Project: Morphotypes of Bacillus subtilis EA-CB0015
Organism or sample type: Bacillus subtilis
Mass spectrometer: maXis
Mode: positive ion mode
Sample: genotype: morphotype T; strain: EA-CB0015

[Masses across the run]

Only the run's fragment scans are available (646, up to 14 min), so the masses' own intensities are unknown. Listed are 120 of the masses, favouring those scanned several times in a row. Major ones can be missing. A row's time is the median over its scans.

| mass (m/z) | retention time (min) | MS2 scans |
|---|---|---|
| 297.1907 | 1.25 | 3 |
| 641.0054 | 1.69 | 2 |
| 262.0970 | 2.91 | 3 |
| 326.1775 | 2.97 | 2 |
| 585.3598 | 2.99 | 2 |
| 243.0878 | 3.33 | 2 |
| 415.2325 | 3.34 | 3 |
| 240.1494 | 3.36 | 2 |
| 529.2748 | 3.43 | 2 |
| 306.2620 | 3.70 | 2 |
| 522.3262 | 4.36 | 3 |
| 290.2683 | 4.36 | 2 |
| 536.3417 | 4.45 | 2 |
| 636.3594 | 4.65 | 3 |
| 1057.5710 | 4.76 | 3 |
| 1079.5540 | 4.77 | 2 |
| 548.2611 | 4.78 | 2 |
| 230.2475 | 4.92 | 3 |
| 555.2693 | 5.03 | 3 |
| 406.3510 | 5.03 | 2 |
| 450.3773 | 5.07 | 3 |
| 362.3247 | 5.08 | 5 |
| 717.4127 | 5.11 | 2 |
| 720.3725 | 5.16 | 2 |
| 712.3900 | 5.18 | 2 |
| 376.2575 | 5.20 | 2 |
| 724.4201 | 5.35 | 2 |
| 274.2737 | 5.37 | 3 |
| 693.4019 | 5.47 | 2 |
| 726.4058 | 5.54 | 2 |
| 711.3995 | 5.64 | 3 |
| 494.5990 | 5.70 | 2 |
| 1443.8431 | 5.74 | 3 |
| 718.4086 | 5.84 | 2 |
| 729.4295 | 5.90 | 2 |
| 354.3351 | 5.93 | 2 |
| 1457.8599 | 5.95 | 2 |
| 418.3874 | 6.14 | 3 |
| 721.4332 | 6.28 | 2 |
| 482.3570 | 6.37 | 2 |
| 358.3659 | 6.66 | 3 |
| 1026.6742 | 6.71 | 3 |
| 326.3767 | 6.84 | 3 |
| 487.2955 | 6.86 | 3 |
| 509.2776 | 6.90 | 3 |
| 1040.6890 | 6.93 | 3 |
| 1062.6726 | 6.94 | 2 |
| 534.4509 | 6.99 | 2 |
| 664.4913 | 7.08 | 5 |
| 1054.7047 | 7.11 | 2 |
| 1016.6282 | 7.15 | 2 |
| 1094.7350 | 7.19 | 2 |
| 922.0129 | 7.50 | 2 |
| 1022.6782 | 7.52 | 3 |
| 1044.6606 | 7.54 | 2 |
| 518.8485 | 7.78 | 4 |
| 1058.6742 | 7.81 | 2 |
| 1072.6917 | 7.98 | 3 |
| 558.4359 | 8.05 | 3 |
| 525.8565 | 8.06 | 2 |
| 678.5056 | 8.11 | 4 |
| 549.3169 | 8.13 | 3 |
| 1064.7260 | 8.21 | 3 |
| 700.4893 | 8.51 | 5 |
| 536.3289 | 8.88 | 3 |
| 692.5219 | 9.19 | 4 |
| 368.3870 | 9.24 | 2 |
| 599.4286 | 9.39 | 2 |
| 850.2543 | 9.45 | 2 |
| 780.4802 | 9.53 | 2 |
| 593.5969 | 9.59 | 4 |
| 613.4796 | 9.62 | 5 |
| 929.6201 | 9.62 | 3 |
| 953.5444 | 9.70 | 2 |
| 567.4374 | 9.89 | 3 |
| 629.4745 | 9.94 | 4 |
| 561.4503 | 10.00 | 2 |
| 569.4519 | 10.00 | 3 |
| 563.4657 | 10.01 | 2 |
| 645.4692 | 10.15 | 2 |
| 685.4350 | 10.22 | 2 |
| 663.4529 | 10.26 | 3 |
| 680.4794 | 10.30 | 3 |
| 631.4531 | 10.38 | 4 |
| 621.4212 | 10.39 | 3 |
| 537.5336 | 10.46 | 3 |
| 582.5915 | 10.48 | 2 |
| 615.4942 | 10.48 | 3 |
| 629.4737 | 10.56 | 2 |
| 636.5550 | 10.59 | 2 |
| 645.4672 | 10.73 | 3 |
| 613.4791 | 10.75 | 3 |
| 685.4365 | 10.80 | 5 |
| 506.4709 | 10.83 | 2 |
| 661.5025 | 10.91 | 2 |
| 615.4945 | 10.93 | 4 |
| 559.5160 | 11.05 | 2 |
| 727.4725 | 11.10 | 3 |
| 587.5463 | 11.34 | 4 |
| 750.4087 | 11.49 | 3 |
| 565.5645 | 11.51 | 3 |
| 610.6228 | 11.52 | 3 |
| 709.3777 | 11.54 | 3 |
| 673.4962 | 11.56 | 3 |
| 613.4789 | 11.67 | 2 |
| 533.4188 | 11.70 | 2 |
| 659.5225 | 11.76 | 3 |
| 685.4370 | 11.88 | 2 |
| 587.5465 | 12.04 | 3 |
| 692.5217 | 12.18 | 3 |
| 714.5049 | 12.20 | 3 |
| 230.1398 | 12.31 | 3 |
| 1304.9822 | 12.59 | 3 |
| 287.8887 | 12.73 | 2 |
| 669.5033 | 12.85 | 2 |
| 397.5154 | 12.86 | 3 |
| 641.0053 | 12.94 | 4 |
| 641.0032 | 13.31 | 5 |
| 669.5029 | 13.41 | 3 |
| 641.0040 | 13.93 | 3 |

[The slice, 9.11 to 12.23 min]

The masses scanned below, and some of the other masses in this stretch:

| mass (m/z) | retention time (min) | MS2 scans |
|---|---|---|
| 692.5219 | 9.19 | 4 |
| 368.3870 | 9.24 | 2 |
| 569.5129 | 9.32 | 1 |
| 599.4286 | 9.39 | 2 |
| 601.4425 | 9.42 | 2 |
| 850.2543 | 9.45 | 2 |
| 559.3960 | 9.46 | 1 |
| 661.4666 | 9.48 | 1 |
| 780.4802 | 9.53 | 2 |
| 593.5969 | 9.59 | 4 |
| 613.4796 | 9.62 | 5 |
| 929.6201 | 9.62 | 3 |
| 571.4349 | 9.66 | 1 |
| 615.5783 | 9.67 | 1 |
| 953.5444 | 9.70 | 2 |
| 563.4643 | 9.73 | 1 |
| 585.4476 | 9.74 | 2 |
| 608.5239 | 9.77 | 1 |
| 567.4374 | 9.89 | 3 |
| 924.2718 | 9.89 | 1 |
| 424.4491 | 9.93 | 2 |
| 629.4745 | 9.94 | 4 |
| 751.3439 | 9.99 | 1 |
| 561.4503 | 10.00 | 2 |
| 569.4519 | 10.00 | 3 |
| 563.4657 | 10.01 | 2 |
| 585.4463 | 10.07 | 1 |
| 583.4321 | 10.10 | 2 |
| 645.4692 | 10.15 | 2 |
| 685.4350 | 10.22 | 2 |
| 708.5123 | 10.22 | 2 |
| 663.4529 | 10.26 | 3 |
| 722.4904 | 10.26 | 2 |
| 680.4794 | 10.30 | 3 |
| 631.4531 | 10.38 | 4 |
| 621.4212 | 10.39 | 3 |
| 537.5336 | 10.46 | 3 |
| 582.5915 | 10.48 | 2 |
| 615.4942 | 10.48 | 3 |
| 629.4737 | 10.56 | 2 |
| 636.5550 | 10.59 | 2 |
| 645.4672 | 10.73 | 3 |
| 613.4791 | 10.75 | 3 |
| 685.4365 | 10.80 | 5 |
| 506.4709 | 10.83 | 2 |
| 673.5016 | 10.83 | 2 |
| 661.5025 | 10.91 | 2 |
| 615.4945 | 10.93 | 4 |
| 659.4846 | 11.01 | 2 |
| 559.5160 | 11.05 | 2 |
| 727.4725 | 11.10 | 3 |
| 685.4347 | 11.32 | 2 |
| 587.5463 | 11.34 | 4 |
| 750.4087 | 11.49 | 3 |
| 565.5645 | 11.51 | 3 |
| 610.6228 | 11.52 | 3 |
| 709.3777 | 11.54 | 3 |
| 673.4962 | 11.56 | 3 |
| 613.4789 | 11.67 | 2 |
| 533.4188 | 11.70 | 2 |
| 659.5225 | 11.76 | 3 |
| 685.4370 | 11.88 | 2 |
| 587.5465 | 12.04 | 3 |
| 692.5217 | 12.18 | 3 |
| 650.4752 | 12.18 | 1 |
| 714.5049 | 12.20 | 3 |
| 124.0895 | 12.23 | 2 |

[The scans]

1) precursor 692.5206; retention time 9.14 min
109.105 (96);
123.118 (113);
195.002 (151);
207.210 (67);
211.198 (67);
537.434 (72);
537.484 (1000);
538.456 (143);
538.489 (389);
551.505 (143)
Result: Composition C37H75NO8P+; not identified further.
Assigned peaks: 123.118 C9H15+; 207.210 C15H27+; 551.505 C35H67O4+

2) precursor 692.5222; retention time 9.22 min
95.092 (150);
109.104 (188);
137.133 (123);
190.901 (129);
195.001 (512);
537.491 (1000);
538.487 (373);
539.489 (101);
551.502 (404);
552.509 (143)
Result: [M+H]+ of PE 32:0, C37H74NO8P (rule-based lipid annotation).
Assigned peaks: 137.133 C10H17+; 537.491 C34H65O4+; 538.487 C33H64NO4+; 551.502 C35H67O4+

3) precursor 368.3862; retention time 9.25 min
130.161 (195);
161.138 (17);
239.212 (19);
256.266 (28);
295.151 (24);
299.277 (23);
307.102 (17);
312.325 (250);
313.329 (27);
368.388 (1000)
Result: Ion formula probably C24H50NO+. This scan alone may not settle the call.
Assigned peaks: 256.266 C16H34NO+; 312.325 C20H42NO+ loss of C4H8; 368.388 C24H50NO+ (precursor)

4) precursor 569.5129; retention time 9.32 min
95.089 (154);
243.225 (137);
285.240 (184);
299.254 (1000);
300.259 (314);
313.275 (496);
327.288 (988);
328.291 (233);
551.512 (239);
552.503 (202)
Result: Composition C35H69O5+; not identified further. This scan alone may not settle the call. Much of the strong signal is not assigned to this ion.

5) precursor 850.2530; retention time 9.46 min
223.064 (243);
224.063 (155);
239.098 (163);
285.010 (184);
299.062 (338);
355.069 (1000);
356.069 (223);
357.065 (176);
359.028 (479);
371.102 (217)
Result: Reads as siloxane background ion.

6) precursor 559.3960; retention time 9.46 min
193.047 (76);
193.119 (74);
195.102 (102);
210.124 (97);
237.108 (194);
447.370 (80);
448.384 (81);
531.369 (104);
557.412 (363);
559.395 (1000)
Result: Losses from the precursor: C2H4 to 531.369.

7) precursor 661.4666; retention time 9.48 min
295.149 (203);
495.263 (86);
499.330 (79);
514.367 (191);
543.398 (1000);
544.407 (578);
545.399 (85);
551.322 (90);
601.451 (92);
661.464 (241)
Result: Ion formula probably C37H66NaO8+. The call may need more than this one scan.

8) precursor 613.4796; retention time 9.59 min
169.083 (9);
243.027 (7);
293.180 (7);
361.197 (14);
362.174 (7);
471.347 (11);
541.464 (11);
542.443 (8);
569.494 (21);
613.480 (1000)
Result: Losses from the precursor: CO2 to 569.494.

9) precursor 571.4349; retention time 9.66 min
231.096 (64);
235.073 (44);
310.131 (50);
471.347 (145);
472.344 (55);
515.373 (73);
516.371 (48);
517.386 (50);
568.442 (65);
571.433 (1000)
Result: Ion formula probably C34H60NaO5+. This scan alone may not settle the call.

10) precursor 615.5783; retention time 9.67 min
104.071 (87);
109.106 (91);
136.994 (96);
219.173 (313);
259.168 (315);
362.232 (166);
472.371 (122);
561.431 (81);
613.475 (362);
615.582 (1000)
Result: Composition C38H76N2NaO2+; not identified further. Another ion of the same compound would help confirm this.

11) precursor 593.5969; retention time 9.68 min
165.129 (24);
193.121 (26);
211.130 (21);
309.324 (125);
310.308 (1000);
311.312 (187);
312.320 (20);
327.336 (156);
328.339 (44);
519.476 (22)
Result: Composition C38H77N2O2+; not identified further. This scan alone may not settle the call.

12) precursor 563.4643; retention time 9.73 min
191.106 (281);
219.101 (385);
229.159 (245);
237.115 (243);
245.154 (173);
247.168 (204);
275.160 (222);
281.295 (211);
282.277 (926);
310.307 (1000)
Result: Composition C35H63O5+; not identified further. This scan alone may not settle the call.

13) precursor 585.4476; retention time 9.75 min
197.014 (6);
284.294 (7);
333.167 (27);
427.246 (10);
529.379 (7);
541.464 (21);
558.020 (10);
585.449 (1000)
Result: Likely formula C35H62O5 ([M+Na]+, ion C35H62NaO5+). Another ion of the same compound would help confirm this.
Assigned peaks: 333.167 C17H26NaO5+; 541.464 C34H62NaO3+ loss of CO2; 585.449 C35H62NaO5+ (precursor)

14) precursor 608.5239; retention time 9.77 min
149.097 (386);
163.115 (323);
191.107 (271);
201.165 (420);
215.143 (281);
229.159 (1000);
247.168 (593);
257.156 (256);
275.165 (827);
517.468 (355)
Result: Ion formula probably C37H70NO5+. This scan alone may not settle the call.
Assigned peaks: 149.097 C10H13O+; 191.107 C12H15O2+; 201.165 C15H21+; 215.143 C15H19O+; 229.159 C16H21O+; 247.168 C16H23O2+; 257.156 C17H21O2+; 275.165 C17H23O3+

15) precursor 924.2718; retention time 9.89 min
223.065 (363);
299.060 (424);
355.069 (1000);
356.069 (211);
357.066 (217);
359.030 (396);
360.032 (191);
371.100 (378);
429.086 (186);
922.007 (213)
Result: Reads as siloxane background ion. This scan alone may not settle the call.

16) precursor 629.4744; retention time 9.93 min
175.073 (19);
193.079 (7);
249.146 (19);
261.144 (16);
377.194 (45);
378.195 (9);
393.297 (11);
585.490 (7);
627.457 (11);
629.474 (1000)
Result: Ion formula probably C37H66NaO6+.
Assigned peaks: 175.073 C9H12NaO2+; 249.146 C13H22NaO3+; 377.194 C19H30NaO6+; 393.297 C22H42NaO4+; 585.490 C36H66NaO4+ loss of CO2; 629.474 C37H66NaO6+ (precursor)

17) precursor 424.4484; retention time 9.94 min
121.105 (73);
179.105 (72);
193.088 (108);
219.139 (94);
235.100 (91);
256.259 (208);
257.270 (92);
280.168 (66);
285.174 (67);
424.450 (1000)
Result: Ion formula probably C28H58NO+. This scan alone may not settle the call.

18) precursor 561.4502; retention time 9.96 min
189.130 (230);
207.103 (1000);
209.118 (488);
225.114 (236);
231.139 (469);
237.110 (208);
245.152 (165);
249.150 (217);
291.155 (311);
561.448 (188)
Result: Likely formula C35H60O5 ([M+H]+, ion C35H61O5+).
Assigned peaks: 207.103 C12H15O3+; 209.118 C12H17O3+; 225.114 C12H17O4+; 231.139 C15H19O2+; 249.150 C15H21O3+; 561.448 C35H61O5+ (precursor)

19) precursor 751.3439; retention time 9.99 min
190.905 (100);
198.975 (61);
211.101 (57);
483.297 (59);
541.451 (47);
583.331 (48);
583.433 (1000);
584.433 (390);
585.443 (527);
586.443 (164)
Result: Not annotated.

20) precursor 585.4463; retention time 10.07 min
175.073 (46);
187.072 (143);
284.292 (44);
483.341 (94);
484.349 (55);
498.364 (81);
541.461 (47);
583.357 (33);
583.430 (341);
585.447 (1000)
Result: Ion formula probably C35H62NaO5+. Another ion of the same compound would help confirm this.

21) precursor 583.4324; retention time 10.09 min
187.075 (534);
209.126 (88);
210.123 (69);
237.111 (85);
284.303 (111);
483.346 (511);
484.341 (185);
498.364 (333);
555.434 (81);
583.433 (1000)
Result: Likely formula C35H60O5 ([M+Na]+, ion C35H60NaO5+). Another ion of the same compound would help confirm this.
Assigned peaks: 483.346 C29H48NaO4+; 583.433 C35H60NaO5+ (precursor)

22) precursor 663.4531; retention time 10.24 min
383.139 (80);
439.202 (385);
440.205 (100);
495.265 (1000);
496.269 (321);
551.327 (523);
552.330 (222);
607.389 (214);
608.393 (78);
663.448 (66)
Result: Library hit: Tris(2,4-di-tert-butylphenyl)phosphate; C42H63O4P; [M+H]+; CC(C)(C)c1ccc(OP(=O)(Oc2ccc(C(C)(C)C)cc2C(C)(C)C)Oc2ccc(C(C)(C)C)cc2C(C)(C)C)c(C(C)(C)C)c1.
Assigned peaks: 383.139 C22H24O4P+; 439.202 C26H32O4P+; 495.265 C30H40O4P+; 551.327 C34H48O4P+; 607.389 C38H56O4P+ loss of C4H8; 663.448 C42H64O4P+ (precursor)

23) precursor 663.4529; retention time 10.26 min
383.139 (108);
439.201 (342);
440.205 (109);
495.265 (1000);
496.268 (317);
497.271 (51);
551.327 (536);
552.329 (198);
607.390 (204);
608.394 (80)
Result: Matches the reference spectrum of Tris(2,4-di-tert-butylphenyl)phosphate. Formula C42H63O4P, ion [M+H]+, structure CC(C)(C)c1ccc(OP(=O)(Oc2ccc(C(C)(C)C)cc2C(C)(C)C)Oc2ccc(C(C)(C)C)cc2C(C)(C)C)c(C(C)(C)C)c1.
Assigned peaks: 383.139 C22H24O4P+; 439.201 C26H32O4P+; 495.265 C30H40O4P+; 551.327 C34H48O4P+; 607.390 C38H56O4P+ loss of C4H8

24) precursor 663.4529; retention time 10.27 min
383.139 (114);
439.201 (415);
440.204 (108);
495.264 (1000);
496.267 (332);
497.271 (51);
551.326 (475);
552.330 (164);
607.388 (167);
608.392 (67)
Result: [M+H]+ of Tris(2,4-di-tert-butylphenyl)phosphate (C42H63O4P); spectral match. CC(C)(C)c1ccc(OP(=O)(Oc2ccc(C(C)(C)C)cc2C(C)(C)C)Oc2ccc(C(C)(C)C)cc2C(C)(C)C)c(C(C)(C)C)c1.
Assigned peaks: 383.139 C22H24O4P+; 439.201 C26H32O4P+; 495.264 C30H40O4P+; 551.326 C34H48O4P+; 607.388 C38H56O4P+ loss of C4H8

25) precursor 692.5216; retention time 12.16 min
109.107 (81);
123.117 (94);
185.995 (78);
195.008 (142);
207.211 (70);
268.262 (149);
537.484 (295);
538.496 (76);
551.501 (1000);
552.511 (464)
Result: PE 32:0, C37H74NO8P, [M+H]+; phosphatidylethanolamine by its class-specific fragments.
Assigned peaks: 123.117 C9H15+; 185.995 C6H5NO4P+; 207.211 C15H27+; 268.262 C17H34NO+; 551.501 C35H67O4+

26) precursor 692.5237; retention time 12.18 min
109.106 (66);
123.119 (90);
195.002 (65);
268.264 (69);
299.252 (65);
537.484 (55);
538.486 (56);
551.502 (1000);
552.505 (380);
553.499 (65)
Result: Lipid: PE 32:0 (C37H74NO8P, [M+H]+). Sum composition; the individual chains are not resolved.
Assigned peaks: 268.264 C17H34NO+; 538.486 C33H64NO4+; 551.502 C35H67O4+

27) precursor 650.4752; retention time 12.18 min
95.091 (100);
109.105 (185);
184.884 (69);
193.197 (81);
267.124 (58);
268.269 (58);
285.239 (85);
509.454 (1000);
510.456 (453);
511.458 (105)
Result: Fragments are those of a phosphatidylethanolamine. Mass fits PE 29:0, C34H68NO8P, as [M+H]+. Sum composition; the individual chains are not resolved.
Assigned peaks: 193.197 C14H25+; 267.124 C14H19O5+; 509.454 C32H61O4+

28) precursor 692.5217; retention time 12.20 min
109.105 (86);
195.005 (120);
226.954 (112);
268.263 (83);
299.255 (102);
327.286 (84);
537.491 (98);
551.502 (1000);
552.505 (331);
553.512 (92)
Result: Lipid: PE 32:0 (C37H74NO8P, [M+H]+).
Assigned peaks: 195.005 C5H8O6P+; 268.263 C17H34NO+; 537.491 C34H65O4+; 551.502 C35H67O4+

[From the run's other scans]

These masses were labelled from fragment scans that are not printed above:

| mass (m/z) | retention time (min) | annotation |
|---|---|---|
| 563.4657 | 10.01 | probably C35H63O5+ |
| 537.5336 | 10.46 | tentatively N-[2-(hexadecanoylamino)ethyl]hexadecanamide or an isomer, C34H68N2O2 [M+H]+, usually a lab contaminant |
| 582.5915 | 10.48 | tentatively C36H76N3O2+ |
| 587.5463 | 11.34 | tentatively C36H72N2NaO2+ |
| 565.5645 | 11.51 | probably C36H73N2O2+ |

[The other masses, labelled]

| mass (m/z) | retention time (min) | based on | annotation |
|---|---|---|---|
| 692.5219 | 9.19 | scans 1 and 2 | PE 32:0, C37H74NO8P [M+H]+ |
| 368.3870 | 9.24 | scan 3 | tentatively C24H50NO+ |
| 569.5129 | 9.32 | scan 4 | probably C35H69O5+ (the spectrum may be mixed) |
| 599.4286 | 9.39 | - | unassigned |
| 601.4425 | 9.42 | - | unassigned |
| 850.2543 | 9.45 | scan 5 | probably a siloxane background ion |
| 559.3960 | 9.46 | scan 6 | unassigned |
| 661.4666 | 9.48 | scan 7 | tentatively C37H66NaO8+ |
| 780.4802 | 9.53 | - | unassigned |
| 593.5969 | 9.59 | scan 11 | probably C38H77N2O2+ |
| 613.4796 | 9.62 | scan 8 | unassigned |
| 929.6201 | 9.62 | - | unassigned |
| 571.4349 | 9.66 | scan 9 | tentatively C34H60NaO5+ |
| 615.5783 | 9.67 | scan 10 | probably C38H76N2NaO2+ |
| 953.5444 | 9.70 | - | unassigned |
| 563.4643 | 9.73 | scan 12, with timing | probably [M+H]+ of the molecule that gives 585.4476 (C35H62O5) |
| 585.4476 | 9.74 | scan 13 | probably C35H62O5 [M+Na]+ |
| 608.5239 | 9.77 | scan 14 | tentatively C37H70NO5+ |
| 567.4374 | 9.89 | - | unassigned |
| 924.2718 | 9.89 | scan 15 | probably a siloxane background ion |
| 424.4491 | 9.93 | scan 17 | tentatively C28H58NO+ |
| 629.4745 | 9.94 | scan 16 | tentatively C37H66NaO6+ |
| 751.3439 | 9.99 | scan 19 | unassigned |
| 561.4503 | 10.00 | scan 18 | probably C35H60O5 [M+H]+ |
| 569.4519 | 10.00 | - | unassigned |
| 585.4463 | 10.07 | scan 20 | tentatively C35H62NaO5+ |
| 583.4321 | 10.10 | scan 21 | probably C35H60O5 [M+Na]+ |
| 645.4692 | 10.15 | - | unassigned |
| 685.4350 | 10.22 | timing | probably [M+Na]+ of the molecule that gives 663.4529 (putatively Tris(2,4-di-tert-butylphenyl)phosphate), usually a lab contaminant |
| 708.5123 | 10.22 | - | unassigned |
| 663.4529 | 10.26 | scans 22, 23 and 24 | putatively Tris(2,4-di-tert-butylphenyl)phosphate, C42H63O4P [M+H]+, usually a lab contaminant |
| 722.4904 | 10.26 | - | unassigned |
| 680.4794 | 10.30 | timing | probably [M+NH4]+ of the molecule that gives 663.4529 (putatively Tris(2,4-di-tert-butylphenyl)phosphate), usually a lab contaminant |
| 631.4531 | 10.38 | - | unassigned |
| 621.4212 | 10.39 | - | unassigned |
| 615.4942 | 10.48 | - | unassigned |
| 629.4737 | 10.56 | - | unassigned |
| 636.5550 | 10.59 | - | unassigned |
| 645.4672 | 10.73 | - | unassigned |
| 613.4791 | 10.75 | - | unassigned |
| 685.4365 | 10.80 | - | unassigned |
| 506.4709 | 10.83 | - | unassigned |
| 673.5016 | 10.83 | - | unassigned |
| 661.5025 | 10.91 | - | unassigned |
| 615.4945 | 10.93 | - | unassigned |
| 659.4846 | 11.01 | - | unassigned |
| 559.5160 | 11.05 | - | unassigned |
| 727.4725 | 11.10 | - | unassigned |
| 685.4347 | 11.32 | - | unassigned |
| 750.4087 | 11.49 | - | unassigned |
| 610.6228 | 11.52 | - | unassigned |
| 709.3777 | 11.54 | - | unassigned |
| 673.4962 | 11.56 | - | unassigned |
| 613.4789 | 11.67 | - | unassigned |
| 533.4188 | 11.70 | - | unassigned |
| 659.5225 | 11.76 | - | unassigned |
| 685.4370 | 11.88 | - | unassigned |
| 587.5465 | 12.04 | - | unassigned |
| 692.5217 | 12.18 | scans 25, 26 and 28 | PE 32:0, C37H74NO8P [M+H]+ |
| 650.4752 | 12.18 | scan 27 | PE 29:0, C34H68NO8P [M+H]+ |
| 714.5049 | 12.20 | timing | probably [M+Na]+ of the molecule that gives 692.5217 (PE 32:0) |
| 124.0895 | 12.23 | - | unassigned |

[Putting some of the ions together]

- At 9.74 min, 2 masses probably come from one molecule, C35H62O5: 585.4476 [M+Na]+ and 563.4643 [M+H]+.
- At 10.26 min, 3 masses probably come from one molecule, putatively Tris(2,4-di-tert-butylphenyl)phosphate (C42H63O4P), usually a lab contaminant: 663.4529 [M+H]+, 685.4350 [M+Na]+ and 680.4794 [M+NH4]+.
- At 12.18 min, 2 masses probably come from one molecule, PE 32:0 (C37H74NO8P): 692.5217 [M+H]+ and 714.5049 [M+Na]+.